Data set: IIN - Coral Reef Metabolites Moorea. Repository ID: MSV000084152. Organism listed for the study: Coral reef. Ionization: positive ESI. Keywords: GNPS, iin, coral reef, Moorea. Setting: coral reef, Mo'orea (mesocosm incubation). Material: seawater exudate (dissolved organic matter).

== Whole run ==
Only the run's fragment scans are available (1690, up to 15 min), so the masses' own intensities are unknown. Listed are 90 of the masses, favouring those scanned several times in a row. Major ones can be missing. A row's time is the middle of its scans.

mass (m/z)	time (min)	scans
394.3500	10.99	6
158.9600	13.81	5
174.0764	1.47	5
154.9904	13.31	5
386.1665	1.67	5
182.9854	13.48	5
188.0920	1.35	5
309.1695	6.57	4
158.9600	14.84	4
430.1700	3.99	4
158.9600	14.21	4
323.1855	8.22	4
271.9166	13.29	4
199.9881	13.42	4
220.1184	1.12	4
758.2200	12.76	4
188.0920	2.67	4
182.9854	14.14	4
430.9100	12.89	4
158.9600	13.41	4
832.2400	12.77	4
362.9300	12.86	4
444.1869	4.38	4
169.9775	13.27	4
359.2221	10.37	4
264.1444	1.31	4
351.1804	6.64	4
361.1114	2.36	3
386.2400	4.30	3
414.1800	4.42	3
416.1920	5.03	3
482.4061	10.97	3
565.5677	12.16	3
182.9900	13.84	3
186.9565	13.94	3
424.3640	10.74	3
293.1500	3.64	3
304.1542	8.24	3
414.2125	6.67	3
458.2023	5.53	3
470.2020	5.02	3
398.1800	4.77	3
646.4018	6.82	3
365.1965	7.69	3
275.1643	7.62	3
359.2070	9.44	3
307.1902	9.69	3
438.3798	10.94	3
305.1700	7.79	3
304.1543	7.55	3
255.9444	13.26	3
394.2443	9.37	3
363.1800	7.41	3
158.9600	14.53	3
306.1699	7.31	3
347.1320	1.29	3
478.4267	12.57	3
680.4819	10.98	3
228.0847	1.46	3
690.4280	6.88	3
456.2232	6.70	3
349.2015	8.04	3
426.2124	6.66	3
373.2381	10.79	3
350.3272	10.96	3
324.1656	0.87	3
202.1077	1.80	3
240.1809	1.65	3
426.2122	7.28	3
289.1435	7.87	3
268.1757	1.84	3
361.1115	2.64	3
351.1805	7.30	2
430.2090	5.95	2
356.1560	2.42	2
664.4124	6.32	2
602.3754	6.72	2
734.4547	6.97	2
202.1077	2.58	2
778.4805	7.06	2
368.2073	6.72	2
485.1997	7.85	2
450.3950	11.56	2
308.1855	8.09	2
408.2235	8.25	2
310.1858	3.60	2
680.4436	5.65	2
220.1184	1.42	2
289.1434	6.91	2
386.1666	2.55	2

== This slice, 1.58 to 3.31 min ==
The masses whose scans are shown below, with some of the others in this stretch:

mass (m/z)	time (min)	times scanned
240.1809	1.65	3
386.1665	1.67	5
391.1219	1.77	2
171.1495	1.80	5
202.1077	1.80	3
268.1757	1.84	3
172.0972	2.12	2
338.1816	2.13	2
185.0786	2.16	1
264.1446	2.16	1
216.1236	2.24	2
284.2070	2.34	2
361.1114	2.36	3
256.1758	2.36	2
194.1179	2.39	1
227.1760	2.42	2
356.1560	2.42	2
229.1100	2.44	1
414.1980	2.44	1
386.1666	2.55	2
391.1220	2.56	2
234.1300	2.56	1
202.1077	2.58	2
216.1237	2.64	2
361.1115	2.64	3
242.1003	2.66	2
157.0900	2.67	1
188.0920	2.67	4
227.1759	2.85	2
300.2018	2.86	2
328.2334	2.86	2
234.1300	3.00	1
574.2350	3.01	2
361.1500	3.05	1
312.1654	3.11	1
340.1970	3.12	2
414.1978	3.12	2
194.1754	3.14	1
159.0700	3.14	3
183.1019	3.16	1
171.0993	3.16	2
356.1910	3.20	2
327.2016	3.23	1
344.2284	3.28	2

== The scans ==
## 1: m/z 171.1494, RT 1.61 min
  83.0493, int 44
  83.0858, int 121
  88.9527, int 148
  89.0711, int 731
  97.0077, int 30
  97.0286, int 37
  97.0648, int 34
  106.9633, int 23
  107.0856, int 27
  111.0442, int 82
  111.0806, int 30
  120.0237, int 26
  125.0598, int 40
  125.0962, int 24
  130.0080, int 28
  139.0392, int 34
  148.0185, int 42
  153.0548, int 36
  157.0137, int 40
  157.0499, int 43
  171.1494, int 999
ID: Likely formula C9H18N2O ([M+H]+, ion C9H19N2O+). Confidence 0.96.
Annotated peaks: m/z 171.1494 C9H19N2O+ (precursor); m/z 111.0806 C7H11O+ loss of C2H8N2; m/z 97.0648 C6H9O+ loss of C3H10N2; m/z 89.0711 C3H9N2O+ loss of C6H10; m/z 83.0858 C6H11+ loss of C3H8N2O; m/z 83.0493 C5H7O+ loss of C4H12N2

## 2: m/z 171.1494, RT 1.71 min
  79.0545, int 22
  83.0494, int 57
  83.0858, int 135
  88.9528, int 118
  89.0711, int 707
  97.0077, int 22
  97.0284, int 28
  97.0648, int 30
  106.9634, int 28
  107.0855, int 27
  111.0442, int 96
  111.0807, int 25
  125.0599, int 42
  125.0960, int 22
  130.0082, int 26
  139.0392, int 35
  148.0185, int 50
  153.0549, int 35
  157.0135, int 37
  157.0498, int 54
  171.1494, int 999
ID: Likely formula C9H18N2O ([M+H]+, ion C9H19N2O+). Confidence 0.96.
Annotated peaks: m/z 171.1494 C9H19N2O+ (precursor); m/z 97.0648 C6H9O+ loss of C3H10N2; m/z 89.0711 C3H9N2O+ loss of C6H10; m/z 83.0858 C6H11+ loss of C3H8N2O; m/z 83.0494 C5H7O+ loss of C4H12N2

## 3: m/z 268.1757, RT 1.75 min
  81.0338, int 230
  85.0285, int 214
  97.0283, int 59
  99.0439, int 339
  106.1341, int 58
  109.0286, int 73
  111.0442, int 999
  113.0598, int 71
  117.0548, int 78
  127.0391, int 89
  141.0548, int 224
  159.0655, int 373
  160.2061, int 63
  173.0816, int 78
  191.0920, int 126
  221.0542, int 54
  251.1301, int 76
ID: Likely formula C11H22O6 ([M+NH4]+, ion C11H26NO6+). Confidence 0.97.
Structure candidates for C11H22O6 [M+NH4]+, most likely first: 0.08 COC1C(CO)OC(OC(C)C)C(OC)C1O (in silico); 0.04 2-(hydroxymethyl)-4,5-dimethoxy-6-propan-2-yloxyoxan-3-ol, COC1C(OC(C)C)OC(CO)C(O)C1OC; 0.88 not listed
Annotated peaks: m/z 191.0920 C8H15O5+; m/z 173.0816 C8H13O4+; m/z 141.0548 C7H9O3+; m/z 127.0391 C6H7O3+; m/z 117.0548 C5H9O3+; m/z 113.0598 C6H9O2+; m/z 111.0442 C6H7O2+; m/z 109.0286 C6H5O2+; m/z 99.0439 C5H7O2+; m/z 97.0283 C5H5O2+; m/z 85.0285 C4H5O2+; m/z 81.0338 C5H5O+

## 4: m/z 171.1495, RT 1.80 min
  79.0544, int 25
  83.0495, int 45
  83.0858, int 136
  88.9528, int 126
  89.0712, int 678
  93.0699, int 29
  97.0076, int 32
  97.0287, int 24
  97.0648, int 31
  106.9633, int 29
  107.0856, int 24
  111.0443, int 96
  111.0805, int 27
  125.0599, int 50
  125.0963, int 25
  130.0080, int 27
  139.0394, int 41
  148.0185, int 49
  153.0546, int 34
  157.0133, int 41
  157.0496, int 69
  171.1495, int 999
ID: Likely formula C9H18N2O ([M+H]+, ion C9H19N2O+). Confidence 0.96.
Annotated peaks: m/z 171.1495 C9H19N2O+ (precursor); m/z 111.0805 C7H11O+ loss of C2H8N2; m/z 97.0648 C6H9O+ loss of C3H10N2; m/z 93.0699 C7H9+; m/z 89.0712 C3H9N2O+ loss of C6H10; m/z 83.0858 C6H11+ loss of C3H8N2O; m/z 83.0495 C5H7O+ loss of C4H12N2

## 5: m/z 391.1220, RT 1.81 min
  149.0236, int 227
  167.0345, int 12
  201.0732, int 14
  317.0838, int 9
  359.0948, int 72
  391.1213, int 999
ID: Likely formula C14H24O11 ([M+Na]+, ion C14H24NaO11+). This ion alone may not settle the call. Confidence 0.92.
Annotated peaks: m/z 391.1213 C14H24NaO11+ (precursor); m/z 359.0948 C13H20NaO10+ loss of CH4O; m/z 201.0732 C7H14NaO5+ loss of C7H10O6; m/z 167.0345 C8H7O4+; m/z 149.0236 C8H5O3+

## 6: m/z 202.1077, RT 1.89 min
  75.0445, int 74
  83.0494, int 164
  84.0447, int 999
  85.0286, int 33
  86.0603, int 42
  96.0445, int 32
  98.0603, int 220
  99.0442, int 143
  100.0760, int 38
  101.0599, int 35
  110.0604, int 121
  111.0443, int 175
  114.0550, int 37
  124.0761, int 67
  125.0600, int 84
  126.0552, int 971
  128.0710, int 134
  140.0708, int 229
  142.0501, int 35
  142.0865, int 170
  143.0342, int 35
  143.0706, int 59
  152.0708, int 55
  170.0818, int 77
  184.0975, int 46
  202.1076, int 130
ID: Ion formula C9H16NO4+; adduct and structure open. Confidence 1.00.
Annotated peaks: m/z 202.1076 C9H16NO4+ (precursor); m/z 184.0975 C9H14NO3+ loss of H2O; m/z 170.0818 C8H12NO3+ loss of CH4O; m/z 152.0708 C8H10NO2+; m/z 143.0706 C7H11O3+ loss of C2H5NO; m/z 142.0865 C7H12NO2+ loss of C2H4O2; m/z 140.0708 C7H10NO2+ loss of C2H6O2; m/z 128.0710 C6H10NO2+ loss of C3H6O2; m/z 126.0552 C6H8NO2+ loss of C3H8O2; m/z 125.0600 C7H9O2+ loss of C2H7NO2; m/z 124.0761 C7H10NO+ loss of C2H6O3; m/z 111.0443 C6H7O2+ loss of C3H9NO2; m/z 110.0604 C6H8NO+ loss of C3H8O3; m/z 99.0442 C5H7O2+ loss of C4H9NO2; m/z 98.0603 C5H8NO+ loss of C4H8O3; m/z 86.0603 C4H8NO+ loss of C5H8O3; m/z 84.0447 C4H6NO+ loss of C5H10O3; m/z 83.0494 C5H7O+ loss of C4H9NO3; m/z 75.0445 C3H7O2+ loss of C6H9NO2

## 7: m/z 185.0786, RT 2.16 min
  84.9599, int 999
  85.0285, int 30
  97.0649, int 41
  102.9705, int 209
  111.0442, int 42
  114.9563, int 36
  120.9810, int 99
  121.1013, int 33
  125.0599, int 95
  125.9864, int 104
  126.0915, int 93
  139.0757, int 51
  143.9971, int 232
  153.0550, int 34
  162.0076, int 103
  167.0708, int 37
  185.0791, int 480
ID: Tentative composition C7H14NaO4+. This spectrum alone may not be enough to confirm it. Much of the strong signal is not assigned to this ion.

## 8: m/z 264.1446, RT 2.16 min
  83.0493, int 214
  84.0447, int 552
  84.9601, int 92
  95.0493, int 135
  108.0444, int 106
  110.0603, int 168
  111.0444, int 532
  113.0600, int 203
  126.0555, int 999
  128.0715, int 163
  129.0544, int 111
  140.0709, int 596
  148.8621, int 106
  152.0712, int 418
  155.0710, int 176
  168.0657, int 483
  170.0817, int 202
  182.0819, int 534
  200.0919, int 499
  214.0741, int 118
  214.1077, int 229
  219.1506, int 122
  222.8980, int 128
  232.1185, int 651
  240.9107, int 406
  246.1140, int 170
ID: Likely formula C11H21NO6 ([M+H]+, ion C11H22NO6+). Confidence 0.77.
Annotated peaks: m/z 232.1185 C10H18NO5+ loss of CH4O; m/z 214.1077 C10H16NO4+; m/z 200.0919 C9H14NO4+; m/z 182.0819 C9H12NO3+; m/z 170.0817 C8H12NO3+; m/z 168.0657 C8H10NO3+; m/z 155.0710 C8H11O3+; m/z 152.0712 C8H10NO2+; m/z 140.0709 C7H10NO2+; m/z 129.0544 C6H9O3+ loss of C5H13NO3; m/z 128.0715 C6H10NO2+ loss of C5H12O4; m/z 126.0555 C6H8NO2+; m/z 113.0600 C6H9O2+ loss of C5H13NO4; m/z 111.0444 C6H7O2+; m/z 110.0603 C6H8NO+; m/z 108.0444 C6H6NO+; m/z 95.0493 C6H7O+; m/z 84.0447 C4H6NO+ loss of C7H16O5; m/z 83.0493 C5H7O+ loss of C6H15NO5

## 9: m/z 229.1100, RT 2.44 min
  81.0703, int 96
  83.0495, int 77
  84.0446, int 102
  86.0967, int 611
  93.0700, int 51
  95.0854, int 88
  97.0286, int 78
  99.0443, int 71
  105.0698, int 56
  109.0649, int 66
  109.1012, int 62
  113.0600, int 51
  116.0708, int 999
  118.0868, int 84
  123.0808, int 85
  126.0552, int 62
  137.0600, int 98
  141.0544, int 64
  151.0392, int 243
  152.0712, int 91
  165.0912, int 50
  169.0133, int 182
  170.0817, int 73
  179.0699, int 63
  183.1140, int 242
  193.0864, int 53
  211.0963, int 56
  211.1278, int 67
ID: Small ions: 123.0808 C8H11O+, 109.1012 C8H13+, 109.0649 C7H9O+, 105.0698 C8H9+, 95.0854 C7H11+, 93.0700 C7H9+, 86.0967 C5H12N+, 84.0446 C4H6NO+, 83.0495 C5H7O+, 81.0703 C6H9+.

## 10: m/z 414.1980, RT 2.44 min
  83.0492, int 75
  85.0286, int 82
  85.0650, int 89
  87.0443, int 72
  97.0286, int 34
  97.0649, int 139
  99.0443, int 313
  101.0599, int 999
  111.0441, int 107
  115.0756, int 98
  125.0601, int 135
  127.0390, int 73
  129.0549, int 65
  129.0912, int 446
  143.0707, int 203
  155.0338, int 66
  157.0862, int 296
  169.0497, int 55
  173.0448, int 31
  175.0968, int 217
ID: Likely formula C16H28O11 ([M+NH4]+, ion C16H32NO11+). Confidence 0.87.
Annotated peaks: m/z 175.0968 C8H15O4+; m/z 169.0497 C8H9O4+; m/z 157.0862 C8H13O3+; m/z 155.0338 C7H7O4+; m/z 143.0707 C7H11O3+; m/z 129.0912 C7H13O2+; m/z 129.0549 C6H9O3+; m/z 127.0390 C6H7O3+; m/z 125.0601 C7H9O2+; m/z 115.0756 C6H11O2+; m/z 111.0441 C6H7O2+; m/z 101.0599 C5H9O2+; m/z 99.0443 C5H7O2+; m/z 97.0649 C6H9O+; m/z 87.0443 C4H7O2+; m/z 85.0650 C5H9O+; m/z 85.0286 C4H5O2+; m/z 83.0492 C5H7O+

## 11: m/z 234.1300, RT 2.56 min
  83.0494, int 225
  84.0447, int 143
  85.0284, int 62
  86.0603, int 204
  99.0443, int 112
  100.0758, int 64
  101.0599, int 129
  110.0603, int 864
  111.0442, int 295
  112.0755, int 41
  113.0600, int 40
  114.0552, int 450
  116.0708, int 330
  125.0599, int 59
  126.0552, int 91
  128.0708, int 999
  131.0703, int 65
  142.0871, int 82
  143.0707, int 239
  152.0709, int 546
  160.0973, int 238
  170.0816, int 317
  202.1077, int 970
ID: Unknown.

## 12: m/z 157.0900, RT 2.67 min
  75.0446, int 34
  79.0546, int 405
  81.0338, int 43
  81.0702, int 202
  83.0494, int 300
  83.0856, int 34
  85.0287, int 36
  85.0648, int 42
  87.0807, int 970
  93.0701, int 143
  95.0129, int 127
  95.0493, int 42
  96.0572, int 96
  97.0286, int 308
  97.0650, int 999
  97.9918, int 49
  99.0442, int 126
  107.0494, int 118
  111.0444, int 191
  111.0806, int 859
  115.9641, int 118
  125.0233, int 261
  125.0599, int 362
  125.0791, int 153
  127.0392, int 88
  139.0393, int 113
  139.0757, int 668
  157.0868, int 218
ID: No annotation.

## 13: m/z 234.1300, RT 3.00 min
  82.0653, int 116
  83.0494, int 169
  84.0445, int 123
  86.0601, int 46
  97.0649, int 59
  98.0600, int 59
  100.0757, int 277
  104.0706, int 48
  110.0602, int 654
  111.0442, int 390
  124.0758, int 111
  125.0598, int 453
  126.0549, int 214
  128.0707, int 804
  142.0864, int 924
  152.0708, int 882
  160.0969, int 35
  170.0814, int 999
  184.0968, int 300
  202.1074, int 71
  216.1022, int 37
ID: Small ions: 82.0653 C5H8N+.

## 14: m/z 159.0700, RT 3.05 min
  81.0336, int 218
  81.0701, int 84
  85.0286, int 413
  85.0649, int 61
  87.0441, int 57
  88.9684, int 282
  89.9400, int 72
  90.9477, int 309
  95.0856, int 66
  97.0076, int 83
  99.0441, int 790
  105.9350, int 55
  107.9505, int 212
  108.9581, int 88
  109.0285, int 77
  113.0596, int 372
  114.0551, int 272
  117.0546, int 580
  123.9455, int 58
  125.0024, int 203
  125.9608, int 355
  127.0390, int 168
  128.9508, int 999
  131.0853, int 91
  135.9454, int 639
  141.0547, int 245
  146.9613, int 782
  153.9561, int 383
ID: Small ions: 95.0856 C7H11+, 85.0649 C5H9O+, 81.0701 C6H9+.

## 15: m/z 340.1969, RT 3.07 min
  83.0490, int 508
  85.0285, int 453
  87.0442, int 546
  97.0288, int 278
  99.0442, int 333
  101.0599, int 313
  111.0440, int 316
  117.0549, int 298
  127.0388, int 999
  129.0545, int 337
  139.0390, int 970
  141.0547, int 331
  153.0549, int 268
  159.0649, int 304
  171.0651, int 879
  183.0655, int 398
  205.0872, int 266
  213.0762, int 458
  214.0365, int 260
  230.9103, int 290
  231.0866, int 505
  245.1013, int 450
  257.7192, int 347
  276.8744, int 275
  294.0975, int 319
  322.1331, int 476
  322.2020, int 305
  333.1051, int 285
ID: Tentative composition C14H30NO8+. Confidence 0.57.
Annotated peaks: m/z 245.1013 C11H17O6+; m/z 183.0655 C9H11O4+; m/z 171.0651 C8H11O4+; m/z 159.0649 C7H11O4+; m/z 153.0549 C8H9O3+; m/z 141.0547 C7H9O3+; m/z 139.0390 C7H7O3+; m/z 129.0545 C6H9O3+; m/z 127.0388 C6H7O3+; m/z 117.0549 C5H9O3+; m/z 111.0440 C6H7O2+; m/z 101.0599 C5H9O2+; m/z 99.0442 C5H7O2+; m/z 97.0288 C5H5O2+; m/z 87.0442 C4H7O2+; m/z 85.0285 C4H5O2+; m/z 83.0490 C5H7O+

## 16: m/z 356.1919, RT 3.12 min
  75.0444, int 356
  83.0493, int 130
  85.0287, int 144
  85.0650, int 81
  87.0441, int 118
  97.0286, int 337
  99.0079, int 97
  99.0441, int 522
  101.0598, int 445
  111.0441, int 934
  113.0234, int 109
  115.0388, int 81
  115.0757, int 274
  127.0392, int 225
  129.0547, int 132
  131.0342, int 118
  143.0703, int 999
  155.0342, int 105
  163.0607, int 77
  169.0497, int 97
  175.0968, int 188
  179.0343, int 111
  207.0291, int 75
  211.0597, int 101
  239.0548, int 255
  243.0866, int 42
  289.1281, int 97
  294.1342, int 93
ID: Likely formula C14H26O9 ([M+NH4]+, ion C14H30NO9+). Confidence 0.95. Class: Organooxygen compounds.
Annotated peaks: m/z 289.1281 C13H21O7+; m/z 243.0866 C11H15O6+; m/z 179.0343 C9H7O4+; m/z 175.0968 C8H15O4+ loss of C6H15NO5; m/z 169.0497 C8H9O4+; m/z 163.0607 C6H11O5+ loss of C8H19NO4; m/z 155.0342 C7H7O4+; m/z 143.0703 C7H11O3+; m/z 131.0342 C5H7O4+; m/z 129.0547 C6H9O3+; m/z 127.0392 C6H7O3+; m/z 115.0757 C6H11O2+; m/z 115.0388 C5H7O3+; m/z 113.0234 C5H5O3+; m/z 111.0441 C6H7O2+; m/z 101.0598 C5H9O2+; m/z 99.0441 C5H7O2+; m/z 99.0079 C4H3O3+; m/z 97.0286 C5H5O2+; m/z 87.0441 C4H7O2+; m/z 85.0650 C5H9O+; m/z 85.0287 C4H5O2+; m/z 83.0493 C5H7O+; m/z 75.0444 C3H7O2+

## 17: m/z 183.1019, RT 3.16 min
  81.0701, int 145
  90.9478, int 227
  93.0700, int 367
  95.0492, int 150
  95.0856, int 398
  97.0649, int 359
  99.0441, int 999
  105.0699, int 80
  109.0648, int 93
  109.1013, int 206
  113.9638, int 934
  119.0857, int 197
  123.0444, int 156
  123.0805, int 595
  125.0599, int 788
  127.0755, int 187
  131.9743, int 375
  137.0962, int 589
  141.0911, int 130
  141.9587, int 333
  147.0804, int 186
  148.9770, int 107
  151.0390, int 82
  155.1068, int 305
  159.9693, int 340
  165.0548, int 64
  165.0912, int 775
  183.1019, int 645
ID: Likely formula C10H14O3 ([M+H]+, ion C10H15O3+). Confidence 0.83.
Annotated peaks: m/z 183.1019 C10H15O3+ (precursor); m/z 165.0912 C10H13O2+ loss of H2O; m/z 155.1068 C9H15O2+ loss of CO; m/z 147.0804 C10H11O+ loss of 2 H2O; m/z 141.0911 C8H13O2+ loss of C2H2O; m/z 137.0962 C9H13O+ loss of CH2O2; m/z 127.0755 C7H11O2+ loss of C3H4O; m/z 125.0599 C7H9O2+ loss of C3H6O; m/z 123.0805 C8H11O+ loss of C2H4O2; m/z 123.0444 C7H7O2+ loss of C3H8O; m/z 119.0857 C9H11+ loss of CH2O2 + H2O; m/z 109.1013 C8H13+ loss of C2H2O3; m/z 109.0648 C7H9O+ loss of C3H6O2; m/z 105.0699 C8H9+ loss of C2H6O3; m/z 99.0441 C5H7O2+ loss of C5H8O; m/z 97.0649 C6H9O+ loss of C4H6O2; m/z 95.0856 C7H11+ loss of C3H4O3; m/z 95.0492 C6H7O+ loss of C4H8O2; m/z 93.0700 C7H9+ loss of C3H6O3; m/z 81.0701 C6H9+ loss of C4H6O3

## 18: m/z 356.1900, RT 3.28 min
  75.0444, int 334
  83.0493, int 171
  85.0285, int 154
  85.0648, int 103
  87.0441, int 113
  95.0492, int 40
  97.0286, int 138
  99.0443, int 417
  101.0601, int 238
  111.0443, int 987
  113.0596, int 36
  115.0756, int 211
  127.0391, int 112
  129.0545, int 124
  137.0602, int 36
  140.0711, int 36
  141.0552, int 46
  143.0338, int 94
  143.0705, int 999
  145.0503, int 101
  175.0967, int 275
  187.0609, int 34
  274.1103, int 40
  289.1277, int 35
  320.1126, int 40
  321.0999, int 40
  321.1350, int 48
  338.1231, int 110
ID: Ranked ion formulas (unconfirmed): C18H30NO4S+, score 0.69. The first would be C18H29NO4S as [M+H]+. If C18H30NO4S+: assigned product ions: 274.1103 C12H20NO4S+, 175.0967 C8H15O4+, 145.0503 C6H9O4+, 143.0705 C7H11O3+, 143.0338 C6H7O4+, 141.0552 C7H9O3+, 129.0545 C6H9O3+, 127.0391 C6H7O3+, 115.0756 C6H11O2+, 111.0443 C6H7O2+, 101.0601 C5H9O2+, 99.0443 C5H7O2+, 97.0286 C5H5O2+, 95.0492 C6H7O+, 87.0441 C4H7O2+, 85.0648 C5H9O+, 85.0285 C4H5O2+, 83.0493 C5H7O+, 75.0444 C3H7O2+.

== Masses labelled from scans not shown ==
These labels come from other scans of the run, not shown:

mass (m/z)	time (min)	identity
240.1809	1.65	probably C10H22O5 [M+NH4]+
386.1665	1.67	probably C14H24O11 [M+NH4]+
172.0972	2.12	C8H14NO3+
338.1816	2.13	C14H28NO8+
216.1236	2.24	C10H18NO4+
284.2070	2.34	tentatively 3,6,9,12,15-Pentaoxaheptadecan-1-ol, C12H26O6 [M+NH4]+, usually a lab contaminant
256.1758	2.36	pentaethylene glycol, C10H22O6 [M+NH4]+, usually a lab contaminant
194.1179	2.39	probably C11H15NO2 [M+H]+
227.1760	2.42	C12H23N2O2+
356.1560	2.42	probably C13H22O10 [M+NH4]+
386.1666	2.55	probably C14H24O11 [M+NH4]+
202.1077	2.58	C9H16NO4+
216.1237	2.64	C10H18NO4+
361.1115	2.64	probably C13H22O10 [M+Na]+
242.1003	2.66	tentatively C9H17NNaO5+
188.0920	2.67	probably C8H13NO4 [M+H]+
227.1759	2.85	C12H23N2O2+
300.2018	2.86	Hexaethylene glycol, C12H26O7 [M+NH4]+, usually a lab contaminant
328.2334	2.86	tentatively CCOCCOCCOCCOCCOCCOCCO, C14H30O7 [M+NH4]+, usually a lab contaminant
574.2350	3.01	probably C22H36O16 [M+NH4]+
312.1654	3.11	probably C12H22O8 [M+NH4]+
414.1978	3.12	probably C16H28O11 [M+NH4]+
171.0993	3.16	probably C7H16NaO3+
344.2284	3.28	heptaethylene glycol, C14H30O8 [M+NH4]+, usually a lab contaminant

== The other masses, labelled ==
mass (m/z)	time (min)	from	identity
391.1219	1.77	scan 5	probably C14H24O11 [M+Na]+
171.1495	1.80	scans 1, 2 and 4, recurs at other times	probably C9H18N2O [M+H]+ (perhaps background, or a peak's tail)
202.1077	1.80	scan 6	C9H16NO4+
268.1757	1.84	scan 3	probably C11H22O6 [M+NH4]+
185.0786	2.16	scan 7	tentatively C7H14NaO4+ (the spectrum may be mixed)
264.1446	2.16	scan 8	probably C11H21NO6 [M+H]+
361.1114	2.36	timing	probably [M+Na]+ of the molecule that gives 356.1560 (C13H22O10)
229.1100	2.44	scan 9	unknown
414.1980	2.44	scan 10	probably C16H28O11 [M+NH4]+
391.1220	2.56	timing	probably [M+Na]+ of the molecule that gives 386.1666 (C14H24O11)
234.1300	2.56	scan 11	unknown
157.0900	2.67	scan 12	unknown
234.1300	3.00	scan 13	unknown
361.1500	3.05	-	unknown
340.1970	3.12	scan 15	tentatively C14H30NO8+
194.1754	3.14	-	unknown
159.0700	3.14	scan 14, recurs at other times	unknown (perhaps background, or a peak's tail)
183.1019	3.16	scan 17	probably C10H14O3 [M+H]+
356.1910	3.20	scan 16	probably C14H26O9 [M+NH4]+
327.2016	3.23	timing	probably [M+H]+ of the molecule that gives 344.2284 (heptaethylene glycol), usually a lab contaminant

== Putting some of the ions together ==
- At 2.42 min, 2 masses probably come from one molecule, C13H22O10: 356.1560 [M+NH4]+ and 361.1114 [M+Na]+.
- At 2.55 min, 2 masses probably come from one molecule, C14H24O11: 386.1666 [M+NH4]+ and 391.1220 [M+Na]+.
- At 3.28 min, 2 masses probably come from one molecule, heptaethylene glycol (C14H30O8), usually a lab contaminant: 344.2284 [M+NH4]+ and 327.2016 [M+H]+.